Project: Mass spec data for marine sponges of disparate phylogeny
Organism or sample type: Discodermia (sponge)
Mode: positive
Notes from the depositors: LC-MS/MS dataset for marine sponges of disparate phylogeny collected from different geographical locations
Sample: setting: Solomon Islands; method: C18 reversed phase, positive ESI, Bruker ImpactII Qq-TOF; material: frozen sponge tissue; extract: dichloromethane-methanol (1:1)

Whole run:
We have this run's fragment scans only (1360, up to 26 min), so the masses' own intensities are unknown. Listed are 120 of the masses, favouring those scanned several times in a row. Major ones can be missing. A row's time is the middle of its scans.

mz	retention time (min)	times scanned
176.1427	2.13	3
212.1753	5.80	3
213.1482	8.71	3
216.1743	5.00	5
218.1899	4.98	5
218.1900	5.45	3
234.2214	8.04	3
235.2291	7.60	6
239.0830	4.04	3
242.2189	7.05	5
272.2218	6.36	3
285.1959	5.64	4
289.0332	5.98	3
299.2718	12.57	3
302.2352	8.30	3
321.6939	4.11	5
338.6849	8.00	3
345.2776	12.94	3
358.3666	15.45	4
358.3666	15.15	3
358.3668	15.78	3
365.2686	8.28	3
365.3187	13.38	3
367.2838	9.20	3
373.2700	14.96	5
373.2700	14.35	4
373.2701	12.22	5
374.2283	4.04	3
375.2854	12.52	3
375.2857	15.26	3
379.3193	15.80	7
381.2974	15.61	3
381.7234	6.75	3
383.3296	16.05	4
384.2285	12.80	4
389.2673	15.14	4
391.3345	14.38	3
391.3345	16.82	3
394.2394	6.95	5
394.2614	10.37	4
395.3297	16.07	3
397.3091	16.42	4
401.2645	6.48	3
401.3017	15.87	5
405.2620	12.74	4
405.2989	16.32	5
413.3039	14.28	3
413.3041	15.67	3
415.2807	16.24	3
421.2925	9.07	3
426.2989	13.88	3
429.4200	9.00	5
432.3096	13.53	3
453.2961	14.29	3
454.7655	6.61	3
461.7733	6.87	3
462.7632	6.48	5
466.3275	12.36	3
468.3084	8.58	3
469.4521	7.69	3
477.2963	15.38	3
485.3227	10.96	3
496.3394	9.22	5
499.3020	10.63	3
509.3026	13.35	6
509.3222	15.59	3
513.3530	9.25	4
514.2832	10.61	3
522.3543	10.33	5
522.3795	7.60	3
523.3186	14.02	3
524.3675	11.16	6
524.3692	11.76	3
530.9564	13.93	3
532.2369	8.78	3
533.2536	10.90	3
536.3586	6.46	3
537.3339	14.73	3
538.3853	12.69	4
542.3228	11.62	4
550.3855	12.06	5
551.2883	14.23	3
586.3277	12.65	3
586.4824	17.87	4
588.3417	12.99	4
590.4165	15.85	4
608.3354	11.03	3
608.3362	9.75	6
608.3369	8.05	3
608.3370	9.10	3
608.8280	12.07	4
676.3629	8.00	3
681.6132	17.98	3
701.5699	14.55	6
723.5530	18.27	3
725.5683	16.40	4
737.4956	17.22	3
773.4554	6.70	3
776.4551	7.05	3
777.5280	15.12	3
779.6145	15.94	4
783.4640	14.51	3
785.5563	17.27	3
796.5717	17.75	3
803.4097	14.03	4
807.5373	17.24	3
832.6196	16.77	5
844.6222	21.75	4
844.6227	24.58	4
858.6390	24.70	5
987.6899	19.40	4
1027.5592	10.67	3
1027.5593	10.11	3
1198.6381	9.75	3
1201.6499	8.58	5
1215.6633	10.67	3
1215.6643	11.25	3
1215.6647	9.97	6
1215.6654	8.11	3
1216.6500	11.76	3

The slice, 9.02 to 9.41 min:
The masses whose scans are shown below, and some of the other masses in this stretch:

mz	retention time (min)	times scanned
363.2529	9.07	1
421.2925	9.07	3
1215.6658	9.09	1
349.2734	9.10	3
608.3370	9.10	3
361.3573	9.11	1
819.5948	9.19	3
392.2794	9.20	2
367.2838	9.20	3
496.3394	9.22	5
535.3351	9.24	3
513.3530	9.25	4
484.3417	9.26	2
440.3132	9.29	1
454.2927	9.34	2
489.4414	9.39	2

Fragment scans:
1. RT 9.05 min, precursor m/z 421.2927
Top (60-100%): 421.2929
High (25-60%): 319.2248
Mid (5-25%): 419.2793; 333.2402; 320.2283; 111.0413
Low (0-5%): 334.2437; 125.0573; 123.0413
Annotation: C23H42NaO5+; most likely C23H42O5 as [M+Na]+. No structure assigned. Confidence 0.98.
Peak formulas, by exact mass: m/z 111.0413 C4H8NaO2+ | m/z 123.0413 C5H8NaO2+ | m/z 125.0573 C5H10NaO2+ | m/z 421.2929 C23H42NaO5+ precursor

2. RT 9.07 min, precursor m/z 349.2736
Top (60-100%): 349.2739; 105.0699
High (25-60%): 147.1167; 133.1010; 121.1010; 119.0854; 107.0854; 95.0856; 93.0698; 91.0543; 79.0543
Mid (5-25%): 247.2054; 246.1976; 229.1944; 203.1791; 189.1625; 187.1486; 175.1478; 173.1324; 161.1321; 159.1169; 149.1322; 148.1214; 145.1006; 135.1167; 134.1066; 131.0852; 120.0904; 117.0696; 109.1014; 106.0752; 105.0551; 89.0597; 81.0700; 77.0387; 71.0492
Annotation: Level 3: related to *OCC1CO1 with * = one 20:4 acyl chain, with -C (-12.0000 Da). Ion C22H37O3+, neutral C22H36O3. The formula is firmer than the structure.
Peak formulas, by exact mass: m/z 79.0543 C6H7+ | m/z 81.0700 C6H9+ | m/z 91.0543 C7H7+ | m/z 93.0698 C7H9+ | m/z 95.0856 C7H11+ | m/z 105.0699 C8H9+ | m/z 107.0854 C8H11+ | m/z 109.1014 C8H13+ | m/z 117.0696 C9H9+ | m/z 119.0854 C9H11+ | m/z 121.1010 C9H13+ | m/z 131.0852 C10H11+ | m/z 133.1010 C10H13+ | m/z 135.1167 C10H15+ | m/z 145.1006 C11H13+ | m/z 147.1167 C11H15+ | m/z 149.1322 C11H17+ | m/z 159.1169 C12H15+ | m/z 161.1321 C12H17+ | m/z 173.1324 C13H17+ | m/z 175.1478 C13H19+ | m/z 203.1791 C15H23+ | m/z 349.2739 C22H37O3+ precursor

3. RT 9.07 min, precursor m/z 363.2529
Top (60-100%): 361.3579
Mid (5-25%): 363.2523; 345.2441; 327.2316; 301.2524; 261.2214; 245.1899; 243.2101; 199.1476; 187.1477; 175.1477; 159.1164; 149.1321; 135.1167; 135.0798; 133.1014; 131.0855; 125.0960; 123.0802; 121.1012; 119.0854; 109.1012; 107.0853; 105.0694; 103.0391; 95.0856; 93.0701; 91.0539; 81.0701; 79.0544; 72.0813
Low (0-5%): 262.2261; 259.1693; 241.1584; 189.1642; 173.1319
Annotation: Ion formula C22H35O4+; adduct and structure open. Confidence 0.97.
Peak formulas, by exact mass: m/z 79.0544 C6H7+ | m/z 81.0701 C6H9+ | m/z 91.0539 C7H7+ | m/z 93.0701 C7H9+ | m/z 95.0856 C7H11+ | m/z 103.0391 C4H7O3+ | m/z 105.0694 C8H9+ | m/z 107.0853 C8H11+ | m/z 109.1012 C8H13+ | m/z 119.0854 C9H11+ | m/z 121.1012 C9H13+ | m/z 123.0802 C8H11O+ | m/z 125.0960 C8H13O+ | m/z 131.0855 C10H11+ | m/z 133.1014 C10H13+ | m/z 135.0798 C9H11O+ | m/z 135.1167 C10H15+ | m/z 149.1321 C11H17+ | m/z 159.1164 C12H15+ | m/z 175.1477 C13H19+ | m/z 187.1477 C14H19+ | m/z 189.1642 C14H21+ | m/z 199.1476 C15H19+ | m/z 243.2101 C18H27+ | m/z 245.1899 C17H25O+ | m/z 261.2214 C18H29O+ | m/z 301.2524 C21H33O+ (CH2O3 lost) | m/z 327.2316 C22H31O2+ (2 H2O lost) | m/z 363.2523 C22H35O4+ precursor

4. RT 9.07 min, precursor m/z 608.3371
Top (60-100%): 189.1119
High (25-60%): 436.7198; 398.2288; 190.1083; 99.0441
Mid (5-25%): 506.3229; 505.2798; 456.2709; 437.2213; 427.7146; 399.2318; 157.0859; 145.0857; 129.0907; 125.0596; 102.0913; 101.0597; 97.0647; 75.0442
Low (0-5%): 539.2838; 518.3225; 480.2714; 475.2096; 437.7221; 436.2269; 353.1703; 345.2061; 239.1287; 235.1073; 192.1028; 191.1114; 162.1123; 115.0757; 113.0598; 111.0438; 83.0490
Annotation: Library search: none. No formula scored well. Fragments with one fitting formula: 157.0859 C8H13O3+, 145.0857 C7H13O3+, 125.0596 C7H9O2+, 102.0913 C5H12NO+, 101.0597 C5H9O2+, 99.0441 C5H7O2+, 75.0442 C3H7O2+.

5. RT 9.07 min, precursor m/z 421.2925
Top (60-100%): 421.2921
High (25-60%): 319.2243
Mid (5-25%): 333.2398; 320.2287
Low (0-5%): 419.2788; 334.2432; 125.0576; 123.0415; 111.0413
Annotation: C23H42NaO5+; most likely C23H42O5 as [M+Na]+. No structure assigned. Confidence 0.98.
Peak formulas, by exact mass: m/z 111.0413 C4H8NaO2+ | m/z 123.0415 C5H8NaO2+ | m/z 125.0576 C5H10NaO2+ | m/z 421.2921 C23H42NaO5+ precursor

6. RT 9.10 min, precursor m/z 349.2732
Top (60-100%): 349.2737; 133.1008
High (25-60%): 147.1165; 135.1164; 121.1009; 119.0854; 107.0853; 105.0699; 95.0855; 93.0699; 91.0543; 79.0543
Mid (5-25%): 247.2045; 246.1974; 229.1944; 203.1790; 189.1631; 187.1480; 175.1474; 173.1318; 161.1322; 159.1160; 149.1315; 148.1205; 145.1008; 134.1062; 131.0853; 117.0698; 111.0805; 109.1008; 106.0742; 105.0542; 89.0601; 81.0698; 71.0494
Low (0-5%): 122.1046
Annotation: Ion formula C22H37O3+; adduct and structure open. Confidence 0.99.
Peak formulas, by exact mass: m/z 71.0494 C4H7O+ | m/z 79.0543 C6H7+ | m/z 81.0698 C6H9+ | m/z 91.0543 C7H7+ | m/z 93.0699 C7H9+ | m/z 95.0855 C7H11+ | m/z 105.0542 C4H9O3+ | m/z 105.0699 C8H9+ | m/z 107.0853 C8H11+ | m/z 109.1008 C8H13+ | m/z 111.0805 C7H11O+ | m/z 117.0698 C9H9+ | m/z 119.0854 C9H11+ | m/z 121.1009 C9H13+ | m/z 131.0853 C10H11+ | m/z 133.1008 C10H13+ | m/z 135.1164 C10H15+ | m/z 145.1008 C11H13+ | m/z 147.1165 C11H15+ | m/z 149.1315 C11H17+ | m/z 159.1160 C12H15+ | m/z 161.1322 C12H17+ | m/z 173.1318 C13H17+ | m/z 175.1474 C13H19+ | m/z 187.1480 C14H19+ | m/z 189.1631 C14H21+ | m/z 203.1790 C15H23+ | m/z 229.1944 C17H25+ | m/z 246.1974 C17H26O+• | m/z 247.2045 C17H27O+ | m/z 349.2737 C22H37O3+ precursor

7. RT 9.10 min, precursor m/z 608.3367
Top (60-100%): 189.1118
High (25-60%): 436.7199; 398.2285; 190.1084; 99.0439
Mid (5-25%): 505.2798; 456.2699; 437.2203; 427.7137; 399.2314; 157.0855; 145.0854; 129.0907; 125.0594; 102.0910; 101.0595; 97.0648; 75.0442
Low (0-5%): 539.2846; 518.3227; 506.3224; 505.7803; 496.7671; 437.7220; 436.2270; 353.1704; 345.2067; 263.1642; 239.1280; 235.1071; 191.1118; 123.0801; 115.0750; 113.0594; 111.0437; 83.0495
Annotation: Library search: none. Formula candidates: C39H46NO5+, score 0.08. Fragments with one fitting formula: 97.0648 C6H9O+, 75.0442 C3H7O2+.

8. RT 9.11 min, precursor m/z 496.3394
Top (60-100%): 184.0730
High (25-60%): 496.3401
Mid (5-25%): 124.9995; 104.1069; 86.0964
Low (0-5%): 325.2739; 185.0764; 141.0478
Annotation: Lipid: LPC 16:0 (C24H50NO7P, [M+H]+). Branching and the place of the chain on the backbone are not determined.
Peak formulas, by exact mass: m/z 86.0964 C5H12N+ | m/z 104.1069 C5H14NO+ | m/z 124.9995 C2H6O4P+ | m/z 184.0730 C5H15NO4P+ | m/z 496.3401 C24H51NO7P+ precursor

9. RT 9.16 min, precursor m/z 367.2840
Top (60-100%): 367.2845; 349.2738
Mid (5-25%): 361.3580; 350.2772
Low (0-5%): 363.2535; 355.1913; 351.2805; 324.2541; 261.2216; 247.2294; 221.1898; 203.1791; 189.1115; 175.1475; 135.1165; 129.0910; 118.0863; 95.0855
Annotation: C22H39O4+; most likely C22H38O4 as [M+H]+. No structure assigned. Confidence 0.79.
Candidates for C22H38O4 [M+H]+, with the chance of each: 0.27 CCC=CCC=CCC=CCCCCCCCC(=O)OCC(CO)CO | 0.11 CCC=CCC=CCC=CCCCCCCCC(=O)OC(CO)COC | 0.05 CCC=CCC=CCC=CCCCCCCCC(=O)OCC(O)COC | 0.57 something else
Peak formulas, by exact mass: m/z 261.2216 C18H29O+ | m/z 349.2738 C22H37O3+ (H2O lost) | m/z 367.2845 C22H39O4+ precursor

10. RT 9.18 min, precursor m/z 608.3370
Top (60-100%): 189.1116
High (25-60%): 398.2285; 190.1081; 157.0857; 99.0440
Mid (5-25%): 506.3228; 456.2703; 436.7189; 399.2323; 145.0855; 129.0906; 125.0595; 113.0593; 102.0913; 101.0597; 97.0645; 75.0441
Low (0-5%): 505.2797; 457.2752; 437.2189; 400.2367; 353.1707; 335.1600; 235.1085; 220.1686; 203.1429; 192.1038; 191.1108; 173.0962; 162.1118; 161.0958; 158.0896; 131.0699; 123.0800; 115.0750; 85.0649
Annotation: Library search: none. No formula scored well. Fragments with one fitting formula: 157.0857 C8H13O3+, 102.0913 C5H12NO+, 101.0597 C5H9O2+, 99.0440 C5H7O2+, 75.0441 C3H7O2+.

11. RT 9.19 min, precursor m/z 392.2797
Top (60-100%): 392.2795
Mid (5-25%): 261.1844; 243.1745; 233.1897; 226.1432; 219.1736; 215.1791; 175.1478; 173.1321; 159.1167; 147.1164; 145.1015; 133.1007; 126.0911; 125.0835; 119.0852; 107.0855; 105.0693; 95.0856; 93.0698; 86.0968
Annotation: Ion formula C23H38NO4+; adduct and structure open. Confidence 1.00.
Peak formulas, by exact mass: m/z 86.0968 C5H12N+ | m/z 93.0698 C7H9+ | m/z 95.0856 C7H11+ | m/z 105.0693 C8H9+ | m/z 107.0855 C8H11+ | m/z 119.0852 C9H11+ | m/z 126.0911 C7H12NO+ | m/z 133.1007 C10H13+ | m/z 145.1015 C11H13+ | m/z 147.1164 C11H15+ | m/z 159.1167 C12H15+ | m/z 173.1321 C13H17+ | m/z 175.1478 C13H19+ | m/z 215.1791 C16H23+ | m/z 219.1736 C15H23O+ | m/z 226.1432 C12H20NO3+ | m/z 233.1897 C16H25O+ | m/z 243.1745 C17H23O+ | m/z 261.1844 C17H25O2+ | m/z 392.2795 C23H38NO4+ precursor

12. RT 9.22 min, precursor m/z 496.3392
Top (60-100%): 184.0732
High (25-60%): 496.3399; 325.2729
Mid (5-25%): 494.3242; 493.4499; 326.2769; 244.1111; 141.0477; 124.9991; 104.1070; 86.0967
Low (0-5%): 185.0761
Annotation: Fragments are those of a lysophosphatidylcholine. Mass fits LPC 16:0, C24H50NO7P, as [M+H]+.
Peak formulas, by exact mass: m/z 86.0967 C5H12N+ | m/z 104.1070 C5H14NO+ | m/z 124.9991 C2H6O4P+ | m/z 184.0732 C5H15NO4P+ | m/z 325.2729 C20H37O3+ | m/z 496.3399 C24H51NO7P+ precursor

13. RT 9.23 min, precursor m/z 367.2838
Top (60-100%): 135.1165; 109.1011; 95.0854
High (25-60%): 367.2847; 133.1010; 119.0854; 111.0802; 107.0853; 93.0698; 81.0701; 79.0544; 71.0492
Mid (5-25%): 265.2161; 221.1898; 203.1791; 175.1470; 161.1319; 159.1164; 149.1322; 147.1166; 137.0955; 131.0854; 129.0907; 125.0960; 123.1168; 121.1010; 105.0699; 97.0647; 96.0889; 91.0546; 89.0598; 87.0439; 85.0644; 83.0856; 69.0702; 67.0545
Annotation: C22H39O4+; most likely C22H38O4 as [M+H]+. No structure assigned. Confidence 0.83.
Peak formulas, by exact mass: m/z 67.0545 C5H7+ | m/z 69.0702 C5H9+ | m/z 71.0492 C4H7O+ | m/z 79.0544 C6H7+ | m/z 81.0701 C6H9+ | m/z 83.0856 C6H11+ | m/z 85.0644 C5H9O+ | m/z 87.0439 C4H7O2+ | m/z 91.0546 C7H7+ | m/z 93.0698 C7H9+ | m/z 95.0854 C7H11+ | m/z 97.0647 C6H9O+ | m/z 105.0699 C8H9+ | m/z 107.0853 C8H11+ | m/z 109.1011 C8H13+ | m/z 111.0802 C7H11O+ | m/z 119.0854 C9H11+ | m/z 121.1010 C9H13+ | m/z 123.1168 C9H15+ | m/z 125.0960 C8H13O+ | m/z 129.0907 C7H13O2+ | m/z 131.0854 C10H11+ | m/z 133.1010 C10H13+ | m/z 135.1165 C10H15+ | m/z 137.0955 C9H13O+ | m/z 147.1166 C11H15+ | m/z 149.1322 C11H17+ | m/z 159.1164 C12H15+ | m/z 161.1319 C12H17+ | m/z 175.1470 C13H19+ | m/z 203.1791 C15H23+ | m/z 221.1898 C15H25O+ | m/z 265.2161 C17H29O2+ | m/z 367.2847 C22H39O4+ precursor

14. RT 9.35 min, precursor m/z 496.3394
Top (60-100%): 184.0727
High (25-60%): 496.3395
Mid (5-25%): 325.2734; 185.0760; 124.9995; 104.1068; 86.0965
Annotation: LPC 16:0, C24H50NO7P, [M+H]+; lysophosphatidylcholine by its class-specific fragments.
Peak formulas, by exact mass: m/z 86.0965 C5H12N+ | m/z 104.1068 C5H14NO+ | m/z 124.9995 C2H6O4P+ | m/z 184.0727 C5H15NO4P+ | m/z 325.2734 C20H37O3+ | m/z 496.3395 C24H51NO7P+ precursor

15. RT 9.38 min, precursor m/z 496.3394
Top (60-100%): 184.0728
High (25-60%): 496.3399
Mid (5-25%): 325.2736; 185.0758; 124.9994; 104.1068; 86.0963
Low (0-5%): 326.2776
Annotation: Lipid: LPC 16:0 (C24H50NO7P, [M+H]+).
Peak formulas, by exact mass: m/z 86.0963 C5H12N+ | m/z 104.1068 C5H14NO+ | m/z 124.9994 C2H6O4P+ | m/z 184.0728 C5H15NO4P+ | m/z 325.2736 C20H37O3+ | m/z 496.3399 C24H51NO7P+ precursor

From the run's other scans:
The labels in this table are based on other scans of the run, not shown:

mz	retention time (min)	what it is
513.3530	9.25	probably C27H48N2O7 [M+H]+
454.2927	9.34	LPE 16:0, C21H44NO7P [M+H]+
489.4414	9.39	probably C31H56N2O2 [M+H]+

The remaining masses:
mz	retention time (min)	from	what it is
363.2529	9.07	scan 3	C22H35O4+
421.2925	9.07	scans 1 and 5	probably C23H42O5 [M+Na]+
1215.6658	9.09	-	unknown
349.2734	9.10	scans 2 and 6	C22H37O3+
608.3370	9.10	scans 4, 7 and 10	unknown
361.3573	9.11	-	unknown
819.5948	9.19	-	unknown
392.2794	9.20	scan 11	C23H38NO4+
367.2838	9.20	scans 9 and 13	probably C22H38O4 [M+H]+
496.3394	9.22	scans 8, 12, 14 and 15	LPC 16:0, C24H50NO7P [M+H]+
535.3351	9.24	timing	probably [M+Na]+ of the molecule that gives 513.3530 (C27H48N2O7)
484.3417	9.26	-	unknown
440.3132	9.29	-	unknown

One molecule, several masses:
- At 9.25 min, 2 masses probably come from one molecule, C27H48N2O7: 513.3530 [M+H]+ and 535.3351 [M+Na]+.